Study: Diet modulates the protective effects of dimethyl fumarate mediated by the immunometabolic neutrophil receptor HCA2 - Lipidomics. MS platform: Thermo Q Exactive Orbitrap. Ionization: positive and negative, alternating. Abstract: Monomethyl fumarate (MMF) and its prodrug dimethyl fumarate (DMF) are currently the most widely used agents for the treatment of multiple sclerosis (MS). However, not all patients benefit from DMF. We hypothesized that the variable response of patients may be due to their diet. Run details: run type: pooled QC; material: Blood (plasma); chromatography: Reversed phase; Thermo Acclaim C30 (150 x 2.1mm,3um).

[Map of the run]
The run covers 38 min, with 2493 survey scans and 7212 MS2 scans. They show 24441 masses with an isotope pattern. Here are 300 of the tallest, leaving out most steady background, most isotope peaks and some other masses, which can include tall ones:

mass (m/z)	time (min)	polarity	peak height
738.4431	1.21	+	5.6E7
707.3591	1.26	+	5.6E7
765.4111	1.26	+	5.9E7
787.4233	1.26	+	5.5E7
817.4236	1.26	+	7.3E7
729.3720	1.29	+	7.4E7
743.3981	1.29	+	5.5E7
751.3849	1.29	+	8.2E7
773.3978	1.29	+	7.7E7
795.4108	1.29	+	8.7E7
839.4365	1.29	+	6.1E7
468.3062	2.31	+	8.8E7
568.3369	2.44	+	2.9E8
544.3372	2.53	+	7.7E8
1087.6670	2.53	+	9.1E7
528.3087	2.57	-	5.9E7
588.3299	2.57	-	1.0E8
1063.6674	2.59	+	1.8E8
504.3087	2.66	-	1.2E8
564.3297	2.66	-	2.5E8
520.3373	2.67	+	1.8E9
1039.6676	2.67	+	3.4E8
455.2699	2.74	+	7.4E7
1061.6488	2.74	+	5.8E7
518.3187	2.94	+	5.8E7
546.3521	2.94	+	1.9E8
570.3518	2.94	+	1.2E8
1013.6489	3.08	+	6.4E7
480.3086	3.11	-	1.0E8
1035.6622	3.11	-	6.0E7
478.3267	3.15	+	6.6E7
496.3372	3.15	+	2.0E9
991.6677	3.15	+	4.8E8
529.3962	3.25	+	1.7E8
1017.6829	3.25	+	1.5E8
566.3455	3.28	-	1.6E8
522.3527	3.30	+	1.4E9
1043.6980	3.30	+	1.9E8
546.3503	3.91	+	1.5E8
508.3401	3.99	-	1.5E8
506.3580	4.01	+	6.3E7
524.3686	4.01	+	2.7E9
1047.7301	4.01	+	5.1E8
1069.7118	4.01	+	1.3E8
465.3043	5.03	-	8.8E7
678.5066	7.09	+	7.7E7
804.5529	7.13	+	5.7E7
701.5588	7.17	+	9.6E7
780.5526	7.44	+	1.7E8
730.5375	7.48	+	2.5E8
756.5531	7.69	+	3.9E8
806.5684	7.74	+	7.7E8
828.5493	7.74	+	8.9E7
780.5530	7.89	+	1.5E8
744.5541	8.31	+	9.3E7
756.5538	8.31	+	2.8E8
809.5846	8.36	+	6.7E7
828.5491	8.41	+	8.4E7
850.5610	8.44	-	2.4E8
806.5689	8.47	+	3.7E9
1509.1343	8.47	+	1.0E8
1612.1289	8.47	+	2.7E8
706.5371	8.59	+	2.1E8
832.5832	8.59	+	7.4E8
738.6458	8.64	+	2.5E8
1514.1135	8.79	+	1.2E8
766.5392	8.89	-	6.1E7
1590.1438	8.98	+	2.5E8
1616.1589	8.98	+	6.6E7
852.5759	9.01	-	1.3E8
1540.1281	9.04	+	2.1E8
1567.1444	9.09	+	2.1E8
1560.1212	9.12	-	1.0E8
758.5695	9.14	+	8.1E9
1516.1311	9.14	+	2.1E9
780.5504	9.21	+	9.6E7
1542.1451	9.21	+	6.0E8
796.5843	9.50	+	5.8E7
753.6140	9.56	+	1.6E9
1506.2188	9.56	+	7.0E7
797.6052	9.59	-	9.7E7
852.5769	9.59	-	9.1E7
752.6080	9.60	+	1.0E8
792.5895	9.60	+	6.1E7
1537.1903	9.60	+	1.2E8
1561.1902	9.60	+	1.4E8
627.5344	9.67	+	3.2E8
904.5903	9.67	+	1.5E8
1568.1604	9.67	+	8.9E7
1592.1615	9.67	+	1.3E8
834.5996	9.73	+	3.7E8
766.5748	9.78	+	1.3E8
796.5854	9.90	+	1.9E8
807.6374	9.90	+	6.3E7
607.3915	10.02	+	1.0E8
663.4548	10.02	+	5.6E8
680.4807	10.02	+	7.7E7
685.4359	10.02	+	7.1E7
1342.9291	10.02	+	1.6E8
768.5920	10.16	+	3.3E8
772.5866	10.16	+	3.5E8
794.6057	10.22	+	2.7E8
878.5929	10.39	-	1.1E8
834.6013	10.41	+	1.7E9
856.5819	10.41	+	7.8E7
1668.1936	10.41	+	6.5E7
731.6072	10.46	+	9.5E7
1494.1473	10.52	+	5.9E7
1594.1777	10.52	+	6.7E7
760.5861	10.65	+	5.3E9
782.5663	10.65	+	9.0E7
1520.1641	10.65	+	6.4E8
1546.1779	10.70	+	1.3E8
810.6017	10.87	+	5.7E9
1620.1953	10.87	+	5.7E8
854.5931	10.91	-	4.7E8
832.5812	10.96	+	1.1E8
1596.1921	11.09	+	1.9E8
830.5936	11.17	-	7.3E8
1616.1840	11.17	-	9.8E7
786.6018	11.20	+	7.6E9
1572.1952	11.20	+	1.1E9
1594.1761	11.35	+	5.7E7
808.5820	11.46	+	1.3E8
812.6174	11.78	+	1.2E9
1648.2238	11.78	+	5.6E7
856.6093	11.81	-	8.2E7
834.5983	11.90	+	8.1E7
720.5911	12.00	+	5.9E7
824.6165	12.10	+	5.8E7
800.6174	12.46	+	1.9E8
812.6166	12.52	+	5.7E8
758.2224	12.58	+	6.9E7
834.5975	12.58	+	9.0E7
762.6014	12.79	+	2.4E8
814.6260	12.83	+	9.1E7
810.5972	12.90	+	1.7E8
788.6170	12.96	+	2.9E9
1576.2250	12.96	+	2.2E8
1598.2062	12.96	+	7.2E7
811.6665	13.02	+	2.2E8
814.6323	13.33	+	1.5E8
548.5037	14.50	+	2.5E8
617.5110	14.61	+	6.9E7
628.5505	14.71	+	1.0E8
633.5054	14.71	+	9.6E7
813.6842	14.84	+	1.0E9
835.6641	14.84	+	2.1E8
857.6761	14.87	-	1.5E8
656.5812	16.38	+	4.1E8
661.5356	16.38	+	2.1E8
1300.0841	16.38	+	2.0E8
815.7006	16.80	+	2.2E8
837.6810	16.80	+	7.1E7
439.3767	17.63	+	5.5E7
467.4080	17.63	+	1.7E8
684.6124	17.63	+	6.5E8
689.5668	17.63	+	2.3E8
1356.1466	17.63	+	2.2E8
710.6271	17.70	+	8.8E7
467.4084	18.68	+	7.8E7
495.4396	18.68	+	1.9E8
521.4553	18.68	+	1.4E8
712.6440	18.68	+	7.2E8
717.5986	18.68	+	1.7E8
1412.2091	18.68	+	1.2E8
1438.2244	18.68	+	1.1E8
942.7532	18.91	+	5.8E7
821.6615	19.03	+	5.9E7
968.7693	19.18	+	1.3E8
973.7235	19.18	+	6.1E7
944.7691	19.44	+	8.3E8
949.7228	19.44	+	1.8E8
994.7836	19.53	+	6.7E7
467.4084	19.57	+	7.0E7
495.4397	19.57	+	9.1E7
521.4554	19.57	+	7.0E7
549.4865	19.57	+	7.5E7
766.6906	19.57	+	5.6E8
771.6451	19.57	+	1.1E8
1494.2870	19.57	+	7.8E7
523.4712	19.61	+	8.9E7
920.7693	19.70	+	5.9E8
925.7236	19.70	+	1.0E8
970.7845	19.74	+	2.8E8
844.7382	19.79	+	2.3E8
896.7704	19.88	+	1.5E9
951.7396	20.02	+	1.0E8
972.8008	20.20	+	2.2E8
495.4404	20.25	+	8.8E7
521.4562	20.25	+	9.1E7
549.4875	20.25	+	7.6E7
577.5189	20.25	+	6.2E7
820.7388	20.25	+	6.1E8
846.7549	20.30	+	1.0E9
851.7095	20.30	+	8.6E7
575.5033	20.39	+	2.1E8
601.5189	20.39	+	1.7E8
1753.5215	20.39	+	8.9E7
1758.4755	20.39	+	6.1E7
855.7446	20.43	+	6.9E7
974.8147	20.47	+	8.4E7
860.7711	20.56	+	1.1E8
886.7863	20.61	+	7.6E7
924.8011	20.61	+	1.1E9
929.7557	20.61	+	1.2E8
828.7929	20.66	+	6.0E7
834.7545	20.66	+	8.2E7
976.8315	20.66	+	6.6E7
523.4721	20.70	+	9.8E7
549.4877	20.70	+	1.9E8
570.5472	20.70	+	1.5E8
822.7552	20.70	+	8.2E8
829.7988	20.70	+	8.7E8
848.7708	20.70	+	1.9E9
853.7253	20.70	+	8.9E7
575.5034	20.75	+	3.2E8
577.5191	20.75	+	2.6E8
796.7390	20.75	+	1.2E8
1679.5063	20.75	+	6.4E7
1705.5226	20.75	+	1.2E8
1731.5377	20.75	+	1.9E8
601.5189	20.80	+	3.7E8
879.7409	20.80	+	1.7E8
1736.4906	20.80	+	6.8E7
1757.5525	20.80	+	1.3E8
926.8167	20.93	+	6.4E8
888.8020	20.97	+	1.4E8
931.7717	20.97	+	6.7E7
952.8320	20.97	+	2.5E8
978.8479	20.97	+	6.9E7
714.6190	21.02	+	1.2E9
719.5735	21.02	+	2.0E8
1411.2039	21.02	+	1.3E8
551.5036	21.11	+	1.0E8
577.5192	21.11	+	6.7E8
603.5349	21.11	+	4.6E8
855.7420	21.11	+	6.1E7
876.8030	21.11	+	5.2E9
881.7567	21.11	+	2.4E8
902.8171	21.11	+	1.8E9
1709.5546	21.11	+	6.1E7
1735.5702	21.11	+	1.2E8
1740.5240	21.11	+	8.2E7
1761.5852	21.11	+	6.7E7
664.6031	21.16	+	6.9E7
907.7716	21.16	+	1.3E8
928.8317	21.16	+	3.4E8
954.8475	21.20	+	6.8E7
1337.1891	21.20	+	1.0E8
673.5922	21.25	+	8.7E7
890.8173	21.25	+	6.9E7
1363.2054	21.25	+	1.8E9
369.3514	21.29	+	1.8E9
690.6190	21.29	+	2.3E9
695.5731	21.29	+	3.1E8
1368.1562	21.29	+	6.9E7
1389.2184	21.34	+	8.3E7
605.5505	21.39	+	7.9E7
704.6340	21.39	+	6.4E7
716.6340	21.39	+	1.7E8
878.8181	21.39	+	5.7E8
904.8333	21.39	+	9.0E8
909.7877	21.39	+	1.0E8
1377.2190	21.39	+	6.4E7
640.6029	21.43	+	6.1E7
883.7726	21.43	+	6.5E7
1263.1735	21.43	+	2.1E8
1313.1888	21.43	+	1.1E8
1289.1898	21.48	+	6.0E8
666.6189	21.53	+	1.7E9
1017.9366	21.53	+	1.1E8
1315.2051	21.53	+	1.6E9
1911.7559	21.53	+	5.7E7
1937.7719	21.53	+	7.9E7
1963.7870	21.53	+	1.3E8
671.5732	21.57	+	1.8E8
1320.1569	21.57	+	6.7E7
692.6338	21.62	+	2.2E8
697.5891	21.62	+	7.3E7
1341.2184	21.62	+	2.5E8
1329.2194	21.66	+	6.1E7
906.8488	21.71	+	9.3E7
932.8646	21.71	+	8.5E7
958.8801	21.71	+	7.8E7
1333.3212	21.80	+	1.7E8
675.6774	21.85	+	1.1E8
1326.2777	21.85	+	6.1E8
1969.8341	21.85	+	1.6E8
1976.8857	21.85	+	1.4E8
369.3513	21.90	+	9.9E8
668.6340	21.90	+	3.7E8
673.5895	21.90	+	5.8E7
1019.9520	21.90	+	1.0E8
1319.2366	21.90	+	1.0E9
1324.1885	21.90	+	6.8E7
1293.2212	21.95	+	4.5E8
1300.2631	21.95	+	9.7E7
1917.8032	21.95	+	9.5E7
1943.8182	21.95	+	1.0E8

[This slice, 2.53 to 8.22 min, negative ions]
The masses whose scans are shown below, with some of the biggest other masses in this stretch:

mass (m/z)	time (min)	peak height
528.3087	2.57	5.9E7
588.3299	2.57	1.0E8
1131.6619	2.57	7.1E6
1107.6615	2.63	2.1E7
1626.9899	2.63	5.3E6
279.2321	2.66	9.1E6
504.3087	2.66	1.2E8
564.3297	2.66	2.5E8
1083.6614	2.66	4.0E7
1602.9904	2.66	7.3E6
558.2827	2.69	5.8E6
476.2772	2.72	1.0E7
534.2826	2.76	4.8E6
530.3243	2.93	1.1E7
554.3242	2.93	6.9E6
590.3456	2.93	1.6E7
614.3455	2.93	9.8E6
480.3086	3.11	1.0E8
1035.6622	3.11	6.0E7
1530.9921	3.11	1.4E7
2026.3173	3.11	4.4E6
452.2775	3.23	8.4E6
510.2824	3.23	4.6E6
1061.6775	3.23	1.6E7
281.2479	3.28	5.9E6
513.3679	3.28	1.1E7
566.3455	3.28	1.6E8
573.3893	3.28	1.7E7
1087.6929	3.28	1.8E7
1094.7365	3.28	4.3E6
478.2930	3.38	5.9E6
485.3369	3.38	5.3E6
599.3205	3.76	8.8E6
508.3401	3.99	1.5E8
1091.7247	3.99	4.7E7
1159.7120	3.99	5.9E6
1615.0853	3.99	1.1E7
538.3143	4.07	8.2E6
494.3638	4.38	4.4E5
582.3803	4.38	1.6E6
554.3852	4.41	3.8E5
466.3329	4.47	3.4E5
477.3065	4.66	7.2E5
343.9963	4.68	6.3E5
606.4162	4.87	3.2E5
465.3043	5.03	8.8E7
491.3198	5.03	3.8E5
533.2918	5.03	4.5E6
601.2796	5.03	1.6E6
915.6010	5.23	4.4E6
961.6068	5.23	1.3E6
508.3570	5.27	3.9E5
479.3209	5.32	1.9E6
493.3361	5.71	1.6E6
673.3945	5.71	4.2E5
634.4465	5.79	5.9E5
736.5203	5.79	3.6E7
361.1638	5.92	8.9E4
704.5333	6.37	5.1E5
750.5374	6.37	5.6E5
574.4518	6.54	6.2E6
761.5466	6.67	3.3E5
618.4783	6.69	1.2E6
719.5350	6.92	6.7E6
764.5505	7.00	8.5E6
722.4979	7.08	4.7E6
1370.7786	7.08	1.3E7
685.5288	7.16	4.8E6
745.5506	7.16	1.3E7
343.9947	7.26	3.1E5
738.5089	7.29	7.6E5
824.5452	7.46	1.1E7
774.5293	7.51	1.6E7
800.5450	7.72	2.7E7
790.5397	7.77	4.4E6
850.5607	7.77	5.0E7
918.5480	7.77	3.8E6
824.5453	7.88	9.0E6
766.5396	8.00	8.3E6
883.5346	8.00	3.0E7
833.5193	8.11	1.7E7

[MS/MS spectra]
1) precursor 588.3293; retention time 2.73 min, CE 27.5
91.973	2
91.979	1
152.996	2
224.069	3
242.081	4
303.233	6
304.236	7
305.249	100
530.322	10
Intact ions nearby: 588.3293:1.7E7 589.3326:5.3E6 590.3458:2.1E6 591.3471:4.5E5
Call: Tentative composition C29H51NO9P-. This ion alone may not settle the call.
Peak formulas, by exact mass:
m/z 242.081 C7H17NO6P-
m/z 303.233 C20H31O2-
m/z 305.249 C20H33O2-

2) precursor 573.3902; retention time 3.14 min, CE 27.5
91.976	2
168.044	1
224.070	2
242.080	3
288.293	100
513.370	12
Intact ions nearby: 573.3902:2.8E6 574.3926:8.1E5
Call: Tentative formulas, best first: C33H53N2O6- 0.35. Losses from the precursor: C2H4O2 to 513.370.

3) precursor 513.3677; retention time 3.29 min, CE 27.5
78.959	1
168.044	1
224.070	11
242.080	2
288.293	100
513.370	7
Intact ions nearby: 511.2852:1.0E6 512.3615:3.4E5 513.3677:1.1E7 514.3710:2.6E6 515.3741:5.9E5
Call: Tentative formulas, best first: C24H54N2O7P- 0.51. Under C24H54N2O7P-: fragments: 288.293 C17H38NO2-, 224.070 C7H15NO5P-.

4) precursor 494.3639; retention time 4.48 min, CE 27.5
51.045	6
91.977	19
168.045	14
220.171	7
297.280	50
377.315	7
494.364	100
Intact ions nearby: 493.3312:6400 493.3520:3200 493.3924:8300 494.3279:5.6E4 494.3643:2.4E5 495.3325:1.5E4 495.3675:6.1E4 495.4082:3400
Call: Tentative composition C25H53NO6P-.
Ranked candidates for C25H54NO6P [M-H]-:
16% CCCCCCCCCCCCCCCCCCOCC(O)COP(=O)(O)OCCN(C)C
84% not listed
Peak formulas, by exact mass:
m/z 168.045 C4H11NO4P-
m/z 220.171 C14H22NO-
m/z 297.280 C19H37O2-
m/z 494.364 C25H53NO6P- precursor

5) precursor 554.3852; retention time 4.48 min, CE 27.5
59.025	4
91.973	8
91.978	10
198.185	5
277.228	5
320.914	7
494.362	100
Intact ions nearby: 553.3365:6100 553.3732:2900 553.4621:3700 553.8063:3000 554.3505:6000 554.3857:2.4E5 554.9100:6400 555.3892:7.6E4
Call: A weak lead: LPC O-18:0, C26H56NO6P, [M+HCOO]-. A better scan would help confirm this.
Peak formulas, by exact mass:
m/z 494.362 C25H53NO6P- (C2H4O2 lost)

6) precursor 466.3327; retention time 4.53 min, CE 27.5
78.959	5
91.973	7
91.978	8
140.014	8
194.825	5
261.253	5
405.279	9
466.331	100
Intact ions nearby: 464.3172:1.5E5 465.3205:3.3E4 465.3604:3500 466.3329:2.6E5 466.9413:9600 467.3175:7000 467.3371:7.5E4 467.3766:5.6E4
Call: Tentative composition C23H49NO6P-. A better scan would help confirm this.

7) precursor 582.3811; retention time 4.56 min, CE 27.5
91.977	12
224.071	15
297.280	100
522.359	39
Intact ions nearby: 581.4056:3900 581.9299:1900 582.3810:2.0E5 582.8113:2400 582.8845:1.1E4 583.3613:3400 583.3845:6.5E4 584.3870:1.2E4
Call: Likely the lipid LPC 19:0 (C27H56NO7P, [M+HCOO]-).
Peak formulas, by exact mass:
m/z 224.071 C7H15NO5P-
m/z 297.280 C19H37O2-
m/z 522.359 C26H53NO7P- (C2H4O2 lost)

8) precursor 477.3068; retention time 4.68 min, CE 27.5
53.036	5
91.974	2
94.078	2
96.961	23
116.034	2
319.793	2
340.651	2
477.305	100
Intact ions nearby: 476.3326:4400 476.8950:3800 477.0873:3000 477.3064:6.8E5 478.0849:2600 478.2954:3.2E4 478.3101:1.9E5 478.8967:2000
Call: Tentative composition C28H45O4S-. A better scan would help confirm this.
Ranked candidates for C28H46O4S [M-H]-:
20% 24-methylene-cholesterol sulfate, C=C(CCC(C)C1CCC2C3CC=C4CC(OS(=O)(=O)O)CCC4(C)C3CCC12C)C(C)C
4% C=CC(C)CCCC(C)C1CCC2C3CC=C4CC(OS(=O)(=O)O)CCC4(C)C3CCC12C
76% not listed
Peak formulas, by exact mass:
m/z 96.961 HO4S-
m/z 477.305 C28H45O4S- precursor

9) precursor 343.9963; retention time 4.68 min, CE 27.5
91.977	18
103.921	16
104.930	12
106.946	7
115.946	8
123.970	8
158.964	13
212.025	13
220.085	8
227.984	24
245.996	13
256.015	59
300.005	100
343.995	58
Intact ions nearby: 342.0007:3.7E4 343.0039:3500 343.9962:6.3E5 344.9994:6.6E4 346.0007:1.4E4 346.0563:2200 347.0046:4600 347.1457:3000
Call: Unassigned.

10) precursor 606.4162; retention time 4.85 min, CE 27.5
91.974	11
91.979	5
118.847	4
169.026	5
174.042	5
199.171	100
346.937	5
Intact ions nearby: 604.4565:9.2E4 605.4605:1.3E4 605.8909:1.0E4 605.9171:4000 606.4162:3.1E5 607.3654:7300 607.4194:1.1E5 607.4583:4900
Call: A weak lead: PE 26:0, C31H62NO8P, [M-H]-.
Peak formulas, by exact mass:
m/z 174.042 C6H8NO5-
m/z 199.171 C12H23O2-

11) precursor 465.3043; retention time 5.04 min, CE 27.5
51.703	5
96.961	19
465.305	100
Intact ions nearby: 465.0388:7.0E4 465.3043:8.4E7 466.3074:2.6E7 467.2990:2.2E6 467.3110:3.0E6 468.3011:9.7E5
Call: [M-H]- of C27H46O4S; probably cholesterol sulfate, CC(C)CCCC(C)C1CCC2C3CC=C4CC(OS(=O)(=O)O)CCC4(C)C3CCC12C or a near isomer. A better scan would help confirm this.
Ranked candidates for C27H46O4S [M-H]-:
37% cholesterol sulfate, CC(C)CCCC(C)C1CCC2C3CC=C4CC(OS(=O)(=O)O)CCC4(C)C3CCC12C
5% CC(CCC(C)(C)C)C1CCC2C3CC=C4CC(OS(=O)(=O)O)CCC4(C)C3CCC12C
58% not listed
Peak formulas, by exact mass:
m/z 96.961 HO4S-
m/z 465.305 C27H45O4S- precursor

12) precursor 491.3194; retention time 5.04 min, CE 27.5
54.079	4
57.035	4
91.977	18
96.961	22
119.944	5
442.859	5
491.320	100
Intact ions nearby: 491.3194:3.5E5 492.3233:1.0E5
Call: Tentative composition C29H47O4S-.

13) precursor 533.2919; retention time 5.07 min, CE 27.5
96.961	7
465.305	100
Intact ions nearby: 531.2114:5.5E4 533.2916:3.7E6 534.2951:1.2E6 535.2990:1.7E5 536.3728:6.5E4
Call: Elutes with scan 11, and the two masses fit one molecule, C27H46O4S, as [M-H]- there and [M-H+HCOONa]- here. [M-H+HCOONa]- of C27H46O4S; probably cholesterol sulfate, CC(C)CCCC(C)C1CCC2C3CC=C4CC(OS(=O)(=O)O)CCC4(C)C3CCC12C or a near isomer. This ion alone may not settle the call.
Peak formulas, by exact mass:
m/z 96.961 HO4S-

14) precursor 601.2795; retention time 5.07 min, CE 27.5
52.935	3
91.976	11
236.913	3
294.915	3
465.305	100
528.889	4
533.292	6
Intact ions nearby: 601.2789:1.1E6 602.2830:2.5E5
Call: Tentative formulas, best first: C36H41O8- 0.48.

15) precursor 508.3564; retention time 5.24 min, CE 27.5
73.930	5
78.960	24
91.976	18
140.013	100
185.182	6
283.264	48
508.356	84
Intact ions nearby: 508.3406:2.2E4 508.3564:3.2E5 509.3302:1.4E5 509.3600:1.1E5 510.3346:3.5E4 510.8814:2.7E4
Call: [M-H]- of C29H52NO4P; best candidate, uncertain: CC(C)CCCC(C)C1CCC2C3CC=C4CC(OP(=O)(O)OCCN)CCC4(C)C3CCC12C.
Ranked candidates for C29H52NO4P [M-H]-:
55% CC(C)CCCC(C)C1CCC2C3CC=C4CC(OP(=O)(O)OCCN)CCC4(C)C3CCC12C
45% not listed
Peak formulas, by exact mass:
m/z 78.960 O3P-
m/z 140.013 C2H7NO4P-
m/z 508.356 C29H51NO4P- precursor

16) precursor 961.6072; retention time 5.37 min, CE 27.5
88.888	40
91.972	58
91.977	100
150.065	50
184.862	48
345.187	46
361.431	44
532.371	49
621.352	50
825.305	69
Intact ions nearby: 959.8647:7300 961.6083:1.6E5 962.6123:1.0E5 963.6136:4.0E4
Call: The ion is C57H85O12-. This ion alone may not settle the call. Some main peaks are unassigned, so the spectrum may be mixed.

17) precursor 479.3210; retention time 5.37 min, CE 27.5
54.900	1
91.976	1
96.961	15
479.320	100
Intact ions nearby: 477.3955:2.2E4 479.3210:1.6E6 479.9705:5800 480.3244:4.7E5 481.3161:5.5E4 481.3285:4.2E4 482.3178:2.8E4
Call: Tentatively CC(C)C(C)CCC(C)C1CCC2C3CC=C4CC(OS(=O)(=O)O)CCC4(C)C3CCC12C or a related isomer (C28H48O4S, [M-H]-). A better scan would help confirm this.
Ranked candidates for C28H48O4S [M-H]-:
16% CC(C)C(C)CCC(C)C1CCC2C3CC=C4CC(OS(=O)(=O)O)CCC4(C)C3CCC12C
5% CC1CCC2(C)C(=CCC3C2CCC2(C)C(C(C)CCC(OS(=O)(=O)O)C(C)C)CCC32)C1
4% C=C(CCC(C)C1CCC2C3CCC4CC(OS(=O)(=O)O)CCC4(C)C3CCC12C)C(C)C
75% not listed
Peak formulas, by exact mass:
m/z 96.961 HO4S-
m/z 479.320 C28H47O4S- precursor

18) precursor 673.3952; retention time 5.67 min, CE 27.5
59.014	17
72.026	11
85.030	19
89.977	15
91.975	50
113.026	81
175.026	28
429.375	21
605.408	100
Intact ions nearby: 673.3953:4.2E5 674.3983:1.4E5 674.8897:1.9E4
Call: By mass alone: 113.026 C5H5O3-, 85.030 C4H5O2-, 59.014 C2H3O2-. Often a marker: 113.026 (hexuronic acid or hexose fragment); isomers are possible.

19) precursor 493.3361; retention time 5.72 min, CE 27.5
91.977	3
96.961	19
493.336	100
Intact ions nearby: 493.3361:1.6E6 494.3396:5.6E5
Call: C29H49O4S-; most likely C29H50O4S as [M-H]-. No structure assigned.
Ranked candidates for C29H50O4S [M-H]-:
19% CCC(CCC(C)C1CCC2C3=CCC4CC(OS(=O)(=O)O)CCC4(C)C3CCC21C)C(C)C
81% not listed
Peak formulas, by exact mass:
m/z 96.961 HO4S-
m/z 493.336 C29H49O4S- precursor

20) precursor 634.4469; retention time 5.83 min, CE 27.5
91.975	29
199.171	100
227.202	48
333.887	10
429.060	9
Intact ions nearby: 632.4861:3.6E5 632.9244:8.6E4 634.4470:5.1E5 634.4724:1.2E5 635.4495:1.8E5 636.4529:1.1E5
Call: C33H65NO8P-; most likely C33H66NO8P as [M-H]-. No structure assigned.
Ranked candidates for C33H66NO8P [M-H]-:
4% CCCCCCCCCCCCCC(=O)OCC(COP(=O)(O)OCCN(C)C)OC(=O)CCCCCCCCCCC (in silico)
4% CCCCCCCCCCCCCC(=O)OC(COC(=O)CCCCCCCCCCC)COP(=O)(O)OCCN(C)C (in silico)
92% not listed
Peak formulas, by exact mass:
m/z 199.171 C12H23O2-
m/z 227.202 C14H27O2-

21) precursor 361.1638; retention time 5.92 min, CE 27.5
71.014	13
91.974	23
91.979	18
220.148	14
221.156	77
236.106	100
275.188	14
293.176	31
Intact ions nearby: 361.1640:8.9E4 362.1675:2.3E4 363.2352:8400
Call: Tentative composition C18H26NaO6-. This ion alone may not settle the call.
Peak formulas, by exact mass:
m/z 71.014 C3H3O2-
m/z 220.148 C14H20O2-•
m/z 221.156 C14H21O2-
m/z 236.106 C13H16O4-•

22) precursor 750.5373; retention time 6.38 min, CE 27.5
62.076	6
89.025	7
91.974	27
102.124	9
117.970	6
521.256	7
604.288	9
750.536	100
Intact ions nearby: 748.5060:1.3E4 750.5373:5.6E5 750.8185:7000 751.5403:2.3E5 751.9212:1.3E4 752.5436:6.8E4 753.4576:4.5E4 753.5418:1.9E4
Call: Tentative composition C39H76NO12-. This ion alone may not settle the call.

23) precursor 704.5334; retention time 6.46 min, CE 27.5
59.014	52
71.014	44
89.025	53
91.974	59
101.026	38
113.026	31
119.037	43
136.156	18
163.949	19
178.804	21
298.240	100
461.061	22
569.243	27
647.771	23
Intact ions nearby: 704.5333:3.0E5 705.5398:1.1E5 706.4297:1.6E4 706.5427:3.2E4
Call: By mass alone: 89.025 C3H5O3-, 71.014 C3H3O2-, 59.014 C2H3O2-. Often a marker: 89.025 (lactate); isomers are possible.

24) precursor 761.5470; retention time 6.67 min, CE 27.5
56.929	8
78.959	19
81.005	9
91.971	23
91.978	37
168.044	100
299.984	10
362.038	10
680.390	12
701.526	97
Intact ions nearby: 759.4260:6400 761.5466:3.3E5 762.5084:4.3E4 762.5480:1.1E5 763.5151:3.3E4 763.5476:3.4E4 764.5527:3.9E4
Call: C40H78N2O9P-; most likely C39H77N2O7P as [M+HCOO]-. No structure assigned.
Peak formulas, by exact mass:
m/z 78.959 O3P-
m/z 168.044 C4H11NO4P-
m/z 701.526 C38H74N2O7P- (C2H4O2 lost)

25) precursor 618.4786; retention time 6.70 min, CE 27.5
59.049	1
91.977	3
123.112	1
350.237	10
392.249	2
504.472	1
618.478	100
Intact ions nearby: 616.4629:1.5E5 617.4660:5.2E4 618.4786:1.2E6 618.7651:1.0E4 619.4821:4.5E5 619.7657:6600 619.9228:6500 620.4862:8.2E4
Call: C34H68NO6S-; most likely C34H69NO6S as [M-H]-. No structure assigned.
Ranked candidates for C34H69NO6S [M-H]-:
48% Sulfobacin A, CC(C)CCCCCCCCCCCC(O)CC(=O)NC(CS(=O)(=O)O)C(O)CCCCCCCCCCCC(C)C
52% not listed
Peak formulas, by exact mass:
m/z 59.049 C3H7O-
m/z 350.237 C17H36NO4S-
m/z 392.249 C19H38NO5S-
m/z 618.478 C34H68NO6S- precursor

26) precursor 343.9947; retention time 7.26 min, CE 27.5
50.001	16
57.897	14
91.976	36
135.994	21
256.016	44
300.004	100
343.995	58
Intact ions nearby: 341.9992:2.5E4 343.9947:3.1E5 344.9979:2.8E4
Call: Tentative formulas, best first: C8H12NO10P2- 0.65. The first would be C8H13NO10P2 as [M-H]-. Under C8H12NO10P2-: assigned ions: 300.004 C7H12NO8P2-, 256.016 C6H12NO6P2-. Losses from the precursor: CO2 to 300.004.

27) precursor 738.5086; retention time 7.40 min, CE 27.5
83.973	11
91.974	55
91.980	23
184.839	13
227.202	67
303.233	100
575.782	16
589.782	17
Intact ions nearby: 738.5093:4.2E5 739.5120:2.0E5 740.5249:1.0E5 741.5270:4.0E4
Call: C41H73NO8P-; most likely C41H74NO8P as [M-H]-. No structure assigned. A better scan would help confirm this.
Peak formulas, by exact mass:
m/z 227.202 C14H27O2-
m/z 303.233 C20H31O2-

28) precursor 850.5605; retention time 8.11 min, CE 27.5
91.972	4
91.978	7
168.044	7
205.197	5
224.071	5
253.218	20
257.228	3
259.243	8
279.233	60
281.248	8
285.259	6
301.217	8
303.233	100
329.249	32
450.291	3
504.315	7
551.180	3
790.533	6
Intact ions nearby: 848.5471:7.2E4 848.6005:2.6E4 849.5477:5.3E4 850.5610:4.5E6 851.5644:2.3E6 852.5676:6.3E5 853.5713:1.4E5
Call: C47H81NO10P-; most likely C46H80NO8P as [M+HCOO]-. No structure assigned. Class: Glycerophospholipids.
Peak formulas, by exact mass:
m/z 168.044 C4H11NO4P-
m/z 205.197 C15H25-
m/z 224.071 C7H15NO5P-
m/z 253.218 C16H29O2-
m/z 259.243 C19H31-
m/z 279.233 C18H31O2-
m/z 281.248 C18H33O2-
m/z 285.259 C21H33-
m/z 301.217 C20H29O2-
m/z 303.233 C20H31O2-
m/z 329.249 C22H33O2-
m/z 504.315 C25H47NO7P-

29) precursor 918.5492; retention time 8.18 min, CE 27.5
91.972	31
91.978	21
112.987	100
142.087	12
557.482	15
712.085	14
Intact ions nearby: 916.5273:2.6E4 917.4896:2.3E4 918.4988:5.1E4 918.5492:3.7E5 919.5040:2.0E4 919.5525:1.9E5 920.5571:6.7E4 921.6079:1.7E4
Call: Appears at about the same time as scan 28, and the two masses fit one molecule, C46H80NO8P, as [M+HCOO]- there and [M+HCOO+HCOONa]- here. So this ion is probably C48H82NNaO12P-.

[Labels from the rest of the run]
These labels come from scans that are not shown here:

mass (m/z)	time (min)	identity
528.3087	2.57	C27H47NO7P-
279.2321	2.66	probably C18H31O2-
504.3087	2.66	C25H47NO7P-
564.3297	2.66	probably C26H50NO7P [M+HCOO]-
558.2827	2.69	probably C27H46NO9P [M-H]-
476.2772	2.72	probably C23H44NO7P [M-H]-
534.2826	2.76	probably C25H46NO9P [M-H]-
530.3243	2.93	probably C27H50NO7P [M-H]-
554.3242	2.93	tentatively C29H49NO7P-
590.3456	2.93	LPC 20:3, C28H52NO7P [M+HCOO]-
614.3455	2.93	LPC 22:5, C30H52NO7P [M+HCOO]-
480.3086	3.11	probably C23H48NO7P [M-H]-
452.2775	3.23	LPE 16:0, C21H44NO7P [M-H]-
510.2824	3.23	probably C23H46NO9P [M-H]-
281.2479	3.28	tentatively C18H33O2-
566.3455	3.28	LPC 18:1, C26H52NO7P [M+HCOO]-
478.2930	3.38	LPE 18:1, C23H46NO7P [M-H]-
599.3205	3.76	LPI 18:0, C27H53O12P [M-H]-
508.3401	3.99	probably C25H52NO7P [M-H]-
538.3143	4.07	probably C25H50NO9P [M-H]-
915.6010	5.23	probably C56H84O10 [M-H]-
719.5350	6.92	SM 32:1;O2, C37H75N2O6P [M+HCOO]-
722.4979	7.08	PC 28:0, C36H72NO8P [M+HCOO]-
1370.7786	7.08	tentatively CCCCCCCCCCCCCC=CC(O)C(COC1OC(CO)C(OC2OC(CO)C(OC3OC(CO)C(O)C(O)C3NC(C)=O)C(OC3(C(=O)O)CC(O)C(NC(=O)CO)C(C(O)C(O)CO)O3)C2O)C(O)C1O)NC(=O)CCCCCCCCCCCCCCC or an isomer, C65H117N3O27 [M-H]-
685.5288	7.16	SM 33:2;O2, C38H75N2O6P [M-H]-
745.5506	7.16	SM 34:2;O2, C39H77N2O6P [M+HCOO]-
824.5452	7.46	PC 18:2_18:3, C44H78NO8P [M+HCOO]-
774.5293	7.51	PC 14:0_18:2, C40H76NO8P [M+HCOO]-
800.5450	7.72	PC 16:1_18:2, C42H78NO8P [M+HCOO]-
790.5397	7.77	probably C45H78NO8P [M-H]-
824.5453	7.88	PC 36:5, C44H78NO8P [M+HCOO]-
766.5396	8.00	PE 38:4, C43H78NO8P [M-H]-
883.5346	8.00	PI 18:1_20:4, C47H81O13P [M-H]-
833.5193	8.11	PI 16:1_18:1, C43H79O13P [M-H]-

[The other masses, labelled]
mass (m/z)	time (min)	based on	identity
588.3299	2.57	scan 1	tentatively C29H51NO9P-
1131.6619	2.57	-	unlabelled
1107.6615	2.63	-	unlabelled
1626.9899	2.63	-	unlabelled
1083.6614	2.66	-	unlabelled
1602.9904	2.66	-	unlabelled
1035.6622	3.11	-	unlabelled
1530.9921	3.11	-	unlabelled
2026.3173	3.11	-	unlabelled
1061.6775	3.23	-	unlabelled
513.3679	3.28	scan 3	unlabelled
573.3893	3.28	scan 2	unlabelled
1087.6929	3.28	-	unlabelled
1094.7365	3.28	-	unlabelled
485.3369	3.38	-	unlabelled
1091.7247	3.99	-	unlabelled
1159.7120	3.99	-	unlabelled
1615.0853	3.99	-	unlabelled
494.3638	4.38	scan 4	tentatively C25H53NO6P-
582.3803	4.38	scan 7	likely LPC 19:0, C27H56NO7P [M+HCOO]-
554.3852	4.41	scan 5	tentatively LPC O-18:0, C26H56NO6P [M+HCOO]-
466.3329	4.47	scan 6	tentatively C23H49NO6P-
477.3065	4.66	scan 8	tentatively C28H45O4S-
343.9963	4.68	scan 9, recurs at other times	unlabelled (perhaps background, or a peak's tail)
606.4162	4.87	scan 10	tentatively PE 26:0, C31H62NO8P [M-H]-
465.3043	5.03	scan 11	likely cholesterol sulfate or an isomer, C27H46O4S [M-H]-
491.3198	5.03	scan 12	tentatively C29H47O4S-
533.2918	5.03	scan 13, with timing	probably [M-H+HCOONa]- of the molecule that gives 465.3043 (likely cholesterol sulfate or an isomer)
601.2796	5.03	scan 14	unlabelled
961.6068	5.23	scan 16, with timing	probably [M+HCOO]- of the molecule that gives 915.6010 (C56H84O10)
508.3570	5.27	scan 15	tentatively CC(C)CCCC(C)C1CCC2C3CC=C4CC(OP(=O)(O)OCCN)CCC4(C)C3CCC12C, C29H52NO4P [M-H]-
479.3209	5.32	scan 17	tentatively CC(C)C(C)CCC(C)C1CCC2C3CC=C4CC(OS(=O)(=O)O)CCC4(C)C3CCC12C or an isomer, C28H48O4S [M-H]-
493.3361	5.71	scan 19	probably C29H50O4S [M-H]-
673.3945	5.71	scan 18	unlabelled
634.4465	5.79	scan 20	probably C33H66NO8P [M-H]-
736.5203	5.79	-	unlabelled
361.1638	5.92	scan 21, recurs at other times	tentatively C18H26NaO6- (perhaps background, or a peak's tail)
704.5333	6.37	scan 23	unlabelled
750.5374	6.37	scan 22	tentatively C39H76NO12-
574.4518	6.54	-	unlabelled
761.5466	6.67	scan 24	probably C39H77N2O7P [M+HCOO]-
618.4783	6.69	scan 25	probably C34H69NO6S [M-H]-
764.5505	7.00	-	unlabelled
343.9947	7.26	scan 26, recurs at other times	unlabelled (perhaps background, or a peak's tail)
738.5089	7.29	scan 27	probably C41H74NO8P [M-H]-
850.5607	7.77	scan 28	probably C46H80NO8P [M+HCOO]-
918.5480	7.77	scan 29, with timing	probably [M+HCOO+HCOONa]- of the molecule that gives 850.5607 (C46H80NO8P)

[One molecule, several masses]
- At 5.03 min, 2 masses probably come from one molecule, likely cholesterol sulfate or an isomer (C27H46O4S): 465.3043 [M-H]- and 533.2918 [M-H+HCOONa]-.
- At 5.23 min, 2 masses probably come from one molecule, C56H84O10: 915.6010 [M-H]- and 961.6068 [M+HCOO]-.
- At 7.77 min, 2 masses probably come from one molecule, C46H80NO8P: 850.5607 [M+HCOO]- and 918.5480 [M+HCOO+HCOONa]-.